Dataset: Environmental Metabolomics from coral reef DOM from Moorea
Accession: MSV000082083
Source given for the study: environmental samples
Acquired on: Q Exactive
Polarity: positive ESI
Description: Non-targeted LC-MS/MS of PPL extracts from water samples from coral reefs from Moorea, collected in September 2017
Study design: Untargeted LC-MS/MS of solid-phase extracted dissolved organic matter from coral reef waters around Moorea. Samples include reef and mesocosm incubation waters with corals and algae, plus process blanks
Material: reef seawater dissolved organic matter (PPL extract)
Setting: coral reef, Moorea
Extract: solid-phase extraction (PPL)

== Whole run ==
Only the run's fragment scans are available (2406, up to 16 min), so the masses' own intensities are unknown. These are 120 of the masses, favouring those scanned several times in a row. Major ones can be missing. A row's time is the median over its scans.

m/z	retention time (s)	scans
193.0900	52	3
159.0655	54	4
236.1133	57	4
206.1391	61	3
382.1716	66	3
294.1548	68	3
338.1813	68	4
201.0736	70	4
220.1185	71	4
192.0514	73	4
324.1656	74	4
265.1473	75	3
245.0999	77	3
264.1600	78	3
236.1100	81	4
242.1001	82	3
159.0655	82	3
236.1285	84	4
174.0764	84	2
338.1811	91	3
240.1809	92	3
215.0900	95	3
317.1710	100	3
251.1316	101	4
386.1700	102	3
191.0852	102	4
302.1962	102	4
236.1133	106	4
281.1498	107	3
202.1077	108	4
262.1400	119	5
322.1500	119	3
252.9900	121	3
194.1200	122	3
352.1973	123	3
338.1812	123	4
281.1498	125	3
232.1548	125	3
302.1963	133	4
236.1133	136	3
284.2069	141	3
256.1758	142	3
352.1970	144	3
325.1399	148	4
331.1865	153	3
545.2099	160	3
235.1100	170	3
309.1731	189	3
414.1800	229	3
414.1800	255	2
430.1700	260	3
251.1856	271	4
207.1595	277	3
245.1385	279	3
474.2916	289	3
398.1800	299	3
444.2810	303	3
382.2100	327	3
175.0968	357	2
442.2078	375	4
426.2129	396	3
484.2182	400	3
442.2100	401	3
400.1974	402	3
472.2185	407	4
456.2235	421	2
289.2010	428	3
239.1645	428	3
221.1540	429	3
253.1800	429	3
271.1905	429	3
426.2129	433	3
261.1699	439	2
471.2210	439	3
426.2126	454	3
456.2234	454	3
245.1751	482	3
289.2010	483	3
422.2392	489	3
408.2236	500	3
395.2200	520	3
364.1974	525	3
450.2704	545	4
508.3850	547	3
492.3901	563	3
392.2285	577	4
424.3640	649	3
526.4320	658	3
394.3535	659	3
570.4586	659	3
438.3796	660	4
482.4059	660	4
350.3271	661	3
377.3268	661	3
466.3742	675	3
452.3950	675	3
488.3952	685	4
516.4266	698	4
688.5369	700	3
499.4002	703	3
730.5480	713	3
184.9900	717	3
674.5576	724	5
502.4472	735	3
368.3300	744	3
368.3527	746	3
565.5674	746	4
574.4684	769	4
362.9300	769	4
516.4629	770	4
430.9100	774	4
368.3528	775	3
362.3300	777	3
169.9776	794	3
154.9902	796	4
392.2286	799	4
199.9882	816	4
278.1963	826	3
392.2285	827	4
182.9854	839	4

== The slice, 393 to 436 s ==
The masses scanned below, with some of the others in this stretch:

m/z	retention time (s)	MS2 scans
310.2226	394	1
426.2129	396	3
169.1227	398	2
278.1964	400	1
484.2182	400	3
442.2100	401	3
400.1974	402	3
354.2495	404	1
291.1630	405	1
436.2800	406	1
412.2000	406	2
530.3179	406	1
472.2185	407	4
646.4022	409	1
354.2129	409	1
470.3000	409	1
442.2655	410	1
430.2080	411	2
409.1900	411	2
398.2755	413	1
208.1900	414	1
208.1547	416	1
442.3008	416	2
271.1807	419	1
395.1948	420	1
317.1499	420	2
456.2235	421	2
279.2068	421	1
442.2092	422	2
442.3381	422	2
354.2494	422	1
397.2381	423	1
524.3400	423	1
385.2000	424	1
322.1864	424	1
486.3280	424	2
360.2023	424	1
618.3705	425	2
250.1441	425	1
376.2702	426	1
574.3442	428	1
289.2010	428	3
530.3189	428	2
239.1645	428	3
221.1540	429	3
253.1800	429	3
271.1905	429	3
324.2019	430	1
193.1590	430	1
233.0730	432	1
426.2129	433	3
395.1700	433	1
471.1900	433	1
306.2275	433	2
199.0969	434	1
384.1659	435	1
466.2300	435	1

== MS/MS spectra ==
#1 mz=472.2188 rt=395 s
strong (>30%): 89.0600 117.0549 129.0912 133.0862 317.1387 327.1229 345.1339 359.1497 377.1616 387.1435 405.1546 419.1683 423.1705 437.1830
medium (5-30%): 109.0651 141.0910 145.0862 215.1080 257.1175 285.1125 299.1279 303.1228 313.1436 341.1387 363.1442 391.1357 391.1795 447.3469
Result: Likely formula C22H30O10 ([M+NH4]+, ion C22H34NO10+).
Annotated peaks: 89.0600 C4H9O2+ | 109.0651 C7H9O+ | 117.0549 C5H9O3+ | 129.0912 C7H13O2+ | 133.0862 C6H13O3+ | 141.0910 C8H13O2+ | 145.0862 C7H13O3+ | 215.1080 C14H15O2+ | 257.1175 C16H17O3+ | 313.1436 C19H21O4+ | 327.1229 C19H19O5+ | 341.1387 C20H21O5+ | 345.1339 C19H21O6+ | 359.1497 C20H23O6+ | 363.1442 C19H23O7+ | 387.1435 C21H23O7+ | 405.1546 C21H25O8+

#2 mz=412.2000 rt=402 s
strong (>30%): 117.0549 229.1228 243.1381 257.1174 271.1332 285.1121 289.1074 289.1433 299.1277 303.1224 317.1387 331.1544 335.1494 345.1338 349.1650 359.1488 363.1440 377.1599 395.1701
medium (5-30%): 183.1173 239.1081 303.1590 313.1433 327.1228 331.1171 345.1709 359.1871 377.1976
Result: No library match. No confident formula. Low-mass fragments fit 117.0549 C5H9O3+.

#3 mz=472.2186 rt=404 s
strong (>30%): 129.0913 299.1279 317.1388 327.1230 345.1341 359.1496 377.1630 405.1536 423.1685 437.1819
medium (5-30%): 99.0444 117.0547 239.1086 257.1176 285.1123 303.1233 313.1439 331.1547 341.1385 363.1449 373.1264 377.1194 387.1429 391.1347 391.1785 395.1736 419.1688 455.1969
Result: Likely formula C22H30O10 ([M+NH4]+, ion C22H34NO10+).

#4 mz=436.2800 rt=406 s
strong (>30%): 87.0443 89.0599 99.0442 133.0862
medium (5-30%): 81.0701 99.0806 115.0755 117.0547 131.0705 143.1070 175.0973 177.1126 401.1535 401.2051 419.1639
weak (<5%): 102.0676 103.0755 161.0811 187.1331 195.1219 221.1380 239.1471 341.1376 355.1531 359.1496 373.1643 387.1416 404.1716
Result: Best ion formula, uncertain: C23H38N3O5+. This scan alone may not settle the call.
Annotated peaks: 81.0701 C6H9+ | 87.0443 C4H7O2+ | 99.0442 C5H7O2+ | 99.0806 C6H11O+ | 115.0755 C6H11O2+ | 117.0547 C5H9O3+ | 131.0705 C6H11O3+ | 143.1070 C8H15O2+ | 161.0811 C7H13O4+ | 175.0973 C8H15O4+ | 187.1331 C10H19O3+

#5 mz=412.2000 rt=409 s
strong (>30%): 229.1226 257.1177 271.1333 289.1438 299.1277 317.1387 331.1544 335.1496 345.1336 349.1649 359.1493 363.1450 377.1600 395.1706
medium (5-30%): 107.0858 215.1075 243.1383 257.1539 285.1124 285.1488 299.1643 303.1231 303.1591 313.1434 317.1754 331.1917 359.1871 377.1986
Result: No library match. No confident formula. Low-mass fragments fit 107.0858 C8H11+.

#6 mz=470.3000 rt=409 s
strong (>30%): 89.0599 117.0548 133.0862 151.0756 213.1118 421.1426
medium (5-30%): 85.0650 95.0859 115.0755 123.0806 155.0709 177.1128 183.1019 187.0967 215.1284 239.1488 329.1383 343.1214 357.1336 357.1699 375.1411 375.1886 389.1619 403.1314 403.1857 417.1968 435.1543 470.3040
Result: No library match. No confident formula. Low-mass fragments fit 155.0709 C8H11O3+, 133.0862 C6H13O3+, 123.0806 C8H11O+, 117.0548 C5H9O3+, 115.0755 C6H11O2+, 95.0859 C7H11+, 89.0599 C4H9O2+, 85.0650 C5H9O+.

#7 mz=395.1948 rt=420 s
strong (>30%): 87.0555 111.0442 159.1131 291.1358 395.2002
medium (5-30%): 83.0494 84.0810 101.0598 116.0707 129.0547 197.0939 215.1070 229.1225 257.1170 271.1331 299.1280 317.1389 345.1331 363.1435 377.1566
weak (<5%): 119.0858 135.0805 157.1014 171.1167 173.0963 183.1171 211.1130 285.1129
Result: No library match. No confident formula. Low-mass fragments fit 159.1131 C7H15N2O2+, 129.0547 C6H9O3+, 116.0707 C5H10NO2+, 111.0442 C6H7O2+, 101.0598 C5H9O2+, 87.0555 C3H7N2O+, 84.0810 C5H10N+, 83.0494 C5H7O+.

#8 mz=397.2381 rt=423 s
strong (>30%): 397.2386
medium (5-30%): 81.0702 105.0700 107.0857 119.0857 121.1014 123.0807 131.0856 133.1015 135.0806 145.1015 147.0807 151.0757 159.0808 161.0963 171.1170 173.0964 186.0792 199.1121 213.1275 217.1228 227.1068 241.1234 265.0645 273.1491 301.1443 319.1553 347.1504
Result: Composition C25H33O4+; not identified further.
Annotated peaks: 81.0702 C6H9+ | 105.0700 C8H9+ | 107.0857 C8H11+ | 119.0857 C9H11+ | 121.1014 C9H13+ | 123.0807 C8H11O+ | 131.0856 C10H11+ | 133.1015 C10H13+ | 135.0806 C9H11O+ | 145.1015 C11H13+ | 147.0807 C10H11O+ | 151.0757 C9H11O2+ | 159.0808 C11H11O+ | 161.0963 C11H13O+ | 171.1170 C13H15+ | 173.0964 C12H13O+ | 199.1121 C14H15O+ loss of C11H18O3 | 213.1275 C15H17O+ loss of C10H16O3 | 217.1228 C14H17O2+ loss of C11H16O2 | 227.1068 C15H15O2+ loss of C10H18O2 | 241.1234 C16H17O2+ loss of C9H16O2 | 273.1491 C17H21O3+ loss of C8H12O | 301.1443 C18H21O4+ loss of C7H12 | 397.2386 C25H33O4+ (precursor)

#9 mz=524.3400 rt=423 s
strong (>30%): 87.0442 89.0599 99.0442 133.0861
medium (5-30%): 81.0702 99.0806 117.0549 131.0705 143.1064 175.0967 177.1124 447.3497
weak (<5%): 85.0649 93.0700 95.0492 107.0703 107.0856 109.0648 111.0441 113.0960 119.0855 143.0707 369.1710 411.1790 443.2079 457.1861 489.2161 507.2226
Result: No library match. No confident formula. Low-mass fragments fit 133.0861 C6H13O3+, 131.0705 C6H11O3+, 117.0549 C5H9O3+, 99.0806 C6H11O+, 99.0442 C5H7O2+, 89.0599 C4H9O2+, 87.0442 C4H7O2+, 81.0702 C6H9+.

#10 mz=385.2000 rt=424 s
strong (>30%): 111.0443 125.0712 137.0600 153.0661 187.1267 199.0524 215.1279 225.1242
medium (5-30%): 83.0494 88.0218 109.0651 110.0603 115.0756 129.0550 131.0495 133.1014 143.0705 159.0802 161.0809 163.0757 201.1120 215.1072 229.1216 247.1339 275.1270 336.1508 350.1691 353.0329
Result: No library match. No confident formula. Low-mass fragments fit 153.0661 C7H9N2O2+, 143.0705 C7H11O3+, 133.1014 C10H13+, 129.0550 C6H9O3+, 125.0712 C6H9N2O+, 115.0756 C6H11O2+, 111.0443 C6H7O2+, 110.0603 C6H8NO+, 109.0651 C7H9O+, 83.0494 C5H7O+.

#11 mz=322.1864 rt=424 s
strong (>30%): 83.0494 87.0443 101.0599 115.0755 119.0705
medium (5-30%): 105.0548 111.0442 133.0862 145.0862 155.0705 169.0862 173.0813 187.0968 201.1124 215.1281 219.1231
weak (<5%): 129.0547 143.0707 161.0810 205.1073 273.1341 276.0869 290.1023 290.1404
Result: Likely formula C14H24O7 ([M+NH4]+, ion C14H28NO7+). Likely class: Carboxylic acids and derivatives.
Candidates for C14H24O7 [M+NH4]+, with the chance of each: COC(=O)CC(C)OC(=O)CC(C)OC(=O)CC(C)OC (0.14) | CCC(CC(=O)OC(C)CC(=O)OC)OC(=O)CC(C)O (in silico) (0.03) | other (0.83)
Annotated peaks: 83.0494 C5H7O+ | 87.0443 C4H7O2+ | 101.0599 C5H9O2+ | 105.0548 C4H9O3+ | 111.0442 C6H7O2+ | 115.0755 C6H11O2+ | 119.0705 C5H11O3+ | 133.0862 C6H13O3+ loss of C8H15NO4 | 145.0862 C7H13O3+ loss of C7H15NO4 | 155.0705 C8H11O3+ | 169.0862 C9H13O3+ | 173.0813 C8H13O4+ loss of C6H15NO3 | 187.0968 C9H15O4+ loss of C5H13NO3 | 201.1124 C10H17O4+ loss of C4H11NO3 | 215.1281 C11H19O4+ loss of C3H9NO3 | 219.1231 C10H19O5+ loss of C4H9NO2

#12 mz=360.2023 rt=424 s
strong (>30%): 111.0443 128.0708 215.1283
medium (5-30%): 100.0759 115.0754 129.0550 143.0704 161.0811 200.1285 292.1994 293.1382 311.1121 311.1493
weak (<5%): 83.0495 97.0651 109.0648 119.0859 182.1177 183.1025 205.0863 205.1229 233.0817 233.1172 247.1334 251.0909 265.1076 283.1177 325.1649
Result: Composition C17H30NO7+; not identified further.
Annotated peaks: 83.0495 C5H7O+ | 100.0759 C5H10NO+ | 111.0443 C6H7O2+ | 115.0754 C6H11O2+ | 128.0708 C6H10NO2+ | 129.0550 C6H9O3+ | 143.0704 C7H11O3+ | 161.0811 C7H13O4+ loss of C10H17NO3 | 183.1025 C10H15O3+ loss of C7H15NO4 | 200.1285 C10H18NO3+ loss of C7H12O4 | 215.1283 C11H19O4+ loss of C6H11NO3 | 265.1076 C14H17O5+ | 293.1382 C16H21O5+ | 311.1493 C16H23O6+ | 325.1649 C17H25O6+ loss of H2O + NH3

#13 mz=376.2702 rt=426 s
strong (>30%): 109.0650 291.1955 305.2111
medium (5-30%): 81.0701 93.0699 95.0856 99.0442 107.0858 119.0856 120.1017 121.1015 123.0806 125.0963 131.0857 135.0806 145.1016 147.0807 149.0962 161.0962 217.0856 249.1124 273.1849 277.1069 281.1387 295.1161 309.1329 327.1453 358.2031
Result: Likely formula C19H34O6 ([M+NH4]+, ion C19H38NO6+).
Annotated peaks: 81.0701 C6H9+ | 93.0699 C7H9+ | 95.0856 C7H11+ | 99.0442 C5H7O2+ | 107.0858 C8H11+ | 109.0650 C7H9O+ | 119.0856 C9H11+ | 121.1015 C9H13+ | 123.0806 C8H11O+ | 125.0963 C8H13O+ | 131.0857 C10H11+ | 135.0806 C9H11O+ | 145.1016 C11H13+ | 147.0807 C10H11O+ | 149.0962 C10H13O+ | 161.0962 C11H13O+ | 273.1849 C18H25O2+ | 291.1955 C18H27O3+ | 305.2111 C19H29O3+

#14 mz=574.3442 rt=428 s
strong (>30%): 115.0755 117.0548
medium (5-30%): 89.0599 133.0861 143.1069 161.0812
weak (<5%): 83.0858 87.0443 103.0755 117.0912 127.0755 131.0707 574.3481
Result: Likely formula C25H48O13 ([M+NH4]+, ion C25H52NO13+). Likely class: Carboxylic acids and derivatives.
Candidates, with the chance of each: C=COCCOCCOCCOCCOCCOCCOCCOCCOCCOCCOCC(=O)OC as [M+NH4]+ (0.42) | CCCC(=O)OCCOCCOCCOCCOCCOCCOCCOCCOCCOCC(=O)OC as [M+NH4]+ (0.08) | C=COCCOCCOCCOCCOCCOCCOCCOCCOCCOCCOCCC(=O)O as [M+NH4]+ (0.08) | COC(=O)COCCOCCOCCOCCOCCOCCOCCOCCOCC(=O)OC(C)(C)C as [M+NH4]+ (0.04) | COC(=O)COCCOCCOCCOCCOCCOCCOCCOCCOCCOCCOCCN as [M+H]+ (0.04) | other (0.34)
Annotated peaks: 87.0443 C4H7O2+ | 89.0599 C4H9O2+ | 115.0755 C6H11O2+ | 117.0548 C5H9O3+ | 133.0861 C6H13O3+ | 143.1069 C8H15O2+ | 161.0812 C7H13O4+ | 574.3481 C25H52NO13+ (precursor)

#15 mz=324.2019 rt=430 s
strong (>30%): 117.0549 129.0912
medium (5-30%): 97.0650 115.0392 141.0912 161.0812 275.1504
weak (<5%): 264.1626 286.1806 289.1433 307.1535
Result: Likely formula C14H26O7 ([M+NH4]+, ion C14H30NO7+).
Annotated peaks: 97.0650 C6H9O+ | 115.0392 C5H7O3+ | 117.0549 C5H9O3+ | 129.0912 C7H13O2+ loss of C7H17NO5 | 141.0912 C8H13O2+ | 161.0812 C7H13O4+ loss of C7H17NO3

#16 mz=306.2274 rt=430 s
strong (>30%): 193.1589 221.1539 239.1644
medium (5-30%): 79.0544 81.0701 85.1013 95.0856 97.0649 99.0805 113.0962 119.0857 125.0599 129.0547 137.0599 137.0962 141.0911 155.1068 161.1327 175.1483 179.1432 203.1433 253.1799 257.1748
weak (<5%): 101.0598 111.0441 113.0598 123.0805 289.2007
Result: Likely formula C15H28O5 ([M+NH4]+, ion C15H32NO5+).
Annotated peaks: 79.0544 C6H7+ | 81.0701 C6H9+ | 85.1013 C6H13+ | 95.0856 C7H11+ | 97.0649 C6H9O+ | 99.0805 C6H11O+ | 101.0598 C5H9O2+ | 111.0441 C6H7O2+ | 113.0598 C6H9O2+ | 113.0962 C7H13O+ loss of C8H19NO4 | 119.0857 C9H11+ | 123.0805 C8H11O+ | 125.0599 C7H9O2+ | 129.0547 C6H9O3+ | 137.0599 C8H9O2+ | 137.0962 C9H13O+ | 141.0911 C8H13O2+ | 155.1068 C9H15O2+ | 161.1327 C12H17+ | 175.1483 C13H19+ | 179.1432 C12H19O+ | 193.1589 C13H21O+ | 203.1433 C14H19O+ | 221.1539 C14H21O2+ | 239.1644 C14H23O3+ | 253.1799 C15H25O3+ loss of 2 H2O + NH3 | 257.1748 C14H25O4+ | 289.2007 C15H29O5+ loss of NH3

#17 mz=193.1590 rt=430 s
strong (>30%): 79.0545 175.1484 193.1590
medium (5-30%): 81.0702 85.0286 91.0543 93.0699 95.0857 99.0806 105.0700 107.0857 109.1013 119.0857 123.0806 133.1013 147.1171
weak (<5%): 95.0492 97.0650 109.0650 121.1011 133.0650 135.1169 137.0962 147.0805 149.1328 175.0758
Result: Composition C13H21O+; not identified further.
Annotated peaks: 79.0545 C6H7+ loss of C7H14O | 81.0702 C6H9+ loss of C7H12O | 91.0543 C7H7+ loss of C6H14O | 93.0699 C7H9+ loss of C6H12O | 95.0857 C7H11+ loss of C6H10O | 99.0806 C6H11O+ loss of C7H10 | 105.0700 C8H9+ loss of C5H12O | 107.0857 C8H11+ loss of C5H10O | 109.1013 C8H13+ loss of C5H8O | 119.0857 C9H11+ loss of C4H10O | 123.0806 C8H11O+ loss of C5H10 | 133.1013 C10H13+ loss of C3H8O | 147.1171 C11H15+ loss of C2H6O | 175.1484 C13H19+ loss of H2O | 193.1590 C13H21O+ (precursor)

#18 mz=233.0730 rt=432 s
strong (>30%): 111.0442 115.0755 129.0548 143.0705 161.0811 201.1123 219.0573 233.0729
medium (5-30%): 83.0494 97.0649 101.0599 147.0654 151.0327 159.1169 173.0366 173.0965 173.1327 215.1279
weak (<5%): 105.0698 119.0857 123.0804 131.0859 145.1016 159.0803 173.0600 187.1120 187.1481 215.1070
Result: Best ion formula, uncertain: C13H14O2P+. This scan alone may not settle the call.

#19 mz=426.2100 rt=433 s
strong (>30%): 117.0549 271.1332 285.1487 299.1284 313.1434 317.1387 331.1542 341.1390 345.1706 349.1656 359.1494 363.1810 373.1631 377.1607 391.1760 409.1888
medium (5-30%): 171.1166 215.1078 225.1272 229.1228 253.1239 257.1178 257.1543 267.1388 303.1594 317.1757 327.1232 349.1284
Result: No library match. No confident formula. Low-mass fragments fit 171.1166 C13H15+, 117.0549 C5H9O3+.

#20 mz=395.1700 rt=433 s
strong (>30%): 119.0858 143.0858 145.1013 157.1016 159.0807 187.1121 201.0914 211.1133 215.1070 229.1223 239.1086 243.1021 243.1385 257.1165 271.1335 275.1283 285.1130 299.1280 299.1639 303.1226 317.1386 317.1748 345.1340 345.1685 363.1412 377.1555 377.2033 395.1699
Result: Likely formula C20H26O8 ([M+H]+, ion C20H27O8+).
Annotated peaks: 119.0858 C9H11+ | 143.0858 C11H11+ | 145.1013 C11H13+ | 157.1016 C12H13+ | 159.0807 C11H11O+ | 187.1121 C13H15O+ | 201.0914 C13H13O2+ loss of C7H14O6 | 215.1070 C14H15O2+ loss of C6H12O6 | 229.1223 C15H17O2+ loss of C5H10O6 | 243.1021 C15H15O3+ loss of C5H12O5 | 243.1385 C16H19O2+ loss of C4H8O6 | 271.1335 C17H19O3+ loss of C3H8O5 | 275.1283 C16H19O4+ loss of C4H8O4 | 285.1130 C17H17O4+ | 299.1280 C18H19O4+ | 299.1639 C19H23O3+ loss of CH4O5 | 303.1226 C17H19O5+ loss of C3H8O3 | 317.1386 C18H21O5+ loss of C2H6O3 | 317.1748 C19H25O4+ loss of CH2O4 | 345.1340 C19H21O6+ | 395.1699 C20H27O8+ (precursor)

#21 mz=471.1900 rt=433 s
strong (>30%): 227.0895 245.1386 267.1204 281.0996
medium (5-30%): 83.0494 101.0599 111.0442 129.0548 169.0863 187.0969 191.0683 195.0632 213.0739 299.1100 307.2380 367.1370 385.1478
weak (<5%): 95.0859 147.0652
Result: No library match. No confident formula. Low-mass fragments fit 169.0863 C9H13O3+, 129.0548 C6H9O3+, 111.0442 C6H7O2+, 101.0599 C5H9O2+, 83.0494 C5H7O+.

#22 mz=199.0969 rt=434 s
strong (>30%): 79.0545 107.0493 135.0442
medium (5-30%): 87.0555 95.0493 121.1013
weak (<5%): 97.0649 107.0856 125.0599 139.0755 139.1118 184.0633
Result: Likely formula C10H14O4 ([M+H]+, ion C10H15O4+).
Annotated peaks: 79.0545 C6H7+ loss of C4H8O4 | 95.0493 C6H7O+ loss of C4H8O3 | 107.0493 C7H7O+ loss of C3H8O3 | 107.0856 C8H11+ loss of C2H4O4 | 121.1013 C9H13+ loss of CH2O4 | 135.0442 C8H7O2+

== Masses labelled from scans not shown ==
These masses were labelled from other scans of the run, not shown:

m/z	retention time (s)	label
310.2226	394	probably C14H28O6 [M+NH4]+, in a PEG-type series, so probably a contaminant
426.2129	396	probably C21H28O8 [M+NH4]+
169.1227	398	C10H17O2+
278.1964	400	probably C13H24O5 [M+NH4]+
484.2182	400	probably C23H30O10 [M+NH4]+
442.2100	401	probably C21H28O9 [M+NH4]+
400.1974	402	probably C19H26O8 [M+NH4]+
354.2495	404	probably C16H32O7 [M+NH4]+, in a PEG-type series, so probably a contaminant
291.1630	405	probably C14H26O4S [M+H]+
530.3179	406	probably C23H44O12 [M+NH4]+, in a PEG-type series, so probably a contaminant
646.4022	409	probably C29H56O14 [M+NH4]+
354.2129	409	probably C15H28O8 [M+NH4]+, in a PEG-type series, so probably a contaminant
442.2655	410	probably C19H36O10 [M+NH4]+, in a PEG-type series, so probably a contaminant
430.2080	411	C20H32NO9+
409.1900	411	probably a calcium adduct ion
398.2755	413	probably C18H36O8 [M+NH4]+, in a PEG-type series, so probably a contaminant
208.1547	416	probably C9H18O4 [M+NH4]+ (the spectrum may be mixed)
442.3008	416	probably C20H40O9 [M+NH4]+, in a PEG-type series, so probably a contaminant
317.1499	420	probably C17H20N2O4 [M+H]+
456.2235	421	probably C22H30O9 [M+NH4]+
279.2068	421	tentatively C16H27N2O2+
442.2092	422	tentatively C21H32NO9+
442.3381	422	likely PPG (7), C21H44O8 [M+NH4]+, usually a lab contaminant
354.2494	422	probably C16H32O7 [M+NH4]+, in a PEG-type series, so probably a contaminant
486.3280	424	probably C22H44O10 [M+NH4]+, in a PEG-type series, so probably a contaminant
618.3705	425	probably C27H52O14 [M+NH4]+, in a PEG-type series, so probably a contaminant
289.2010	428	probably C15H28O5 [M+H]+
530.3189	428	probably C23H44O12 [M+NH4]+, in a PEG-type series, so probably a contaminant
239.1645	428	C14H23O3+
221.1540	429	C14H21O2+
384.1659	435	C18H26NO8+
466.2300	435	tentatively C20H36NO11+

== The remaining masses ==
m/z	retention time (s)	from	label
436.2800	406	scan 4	tentatively C23H38N3O5+
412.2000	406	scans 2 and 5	no label
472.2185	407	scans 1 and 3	probably C22H30O10 [M+NH4]+
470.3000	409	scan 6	no label
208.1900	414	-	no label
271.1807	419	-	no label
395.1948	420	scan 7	no label
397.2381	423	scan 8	C25H33O4+
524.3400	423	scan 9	no label
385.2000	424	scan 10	no label
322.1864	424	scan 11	probably C14H24O7 [M+NH4]+
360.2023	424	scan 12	C17H30NO7+
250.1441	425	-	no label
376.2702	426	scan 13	probably C19H34O6 [M+NH4]+
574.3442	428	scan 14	probably C25H48O13 [M+NH4]+, in a PEG-type series, so probably a contaminant
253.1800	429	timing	probably [M+H-2H2O]+ of the molecule that gives 306.2275 (C15H28O5)
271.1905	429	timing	probably [M+H-H2O]+ of the molecule that gives 306.2275 (C15H28O5)
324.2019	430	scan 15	probably C14H26O7 [M+NH4]+
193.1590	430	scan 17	C13H21O+
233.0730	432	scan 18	tentatively C13H14O2P+
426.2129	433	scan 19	no label
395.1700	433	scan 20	probably C20H26O8 [M+H]+
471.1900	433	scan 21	no label
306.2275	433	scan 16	probably C15H28O5 [M+NH4]+
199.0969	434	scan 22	probably C10H14O4 [M+H]+

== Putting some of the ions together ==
- At 433 s, 3 masses probably come from one molecule, C15H28O5: 306.2275 [M+NH4]+, 271.1905 [M+H-H2O]+ and 253.1800 [M+H-2H2O]+.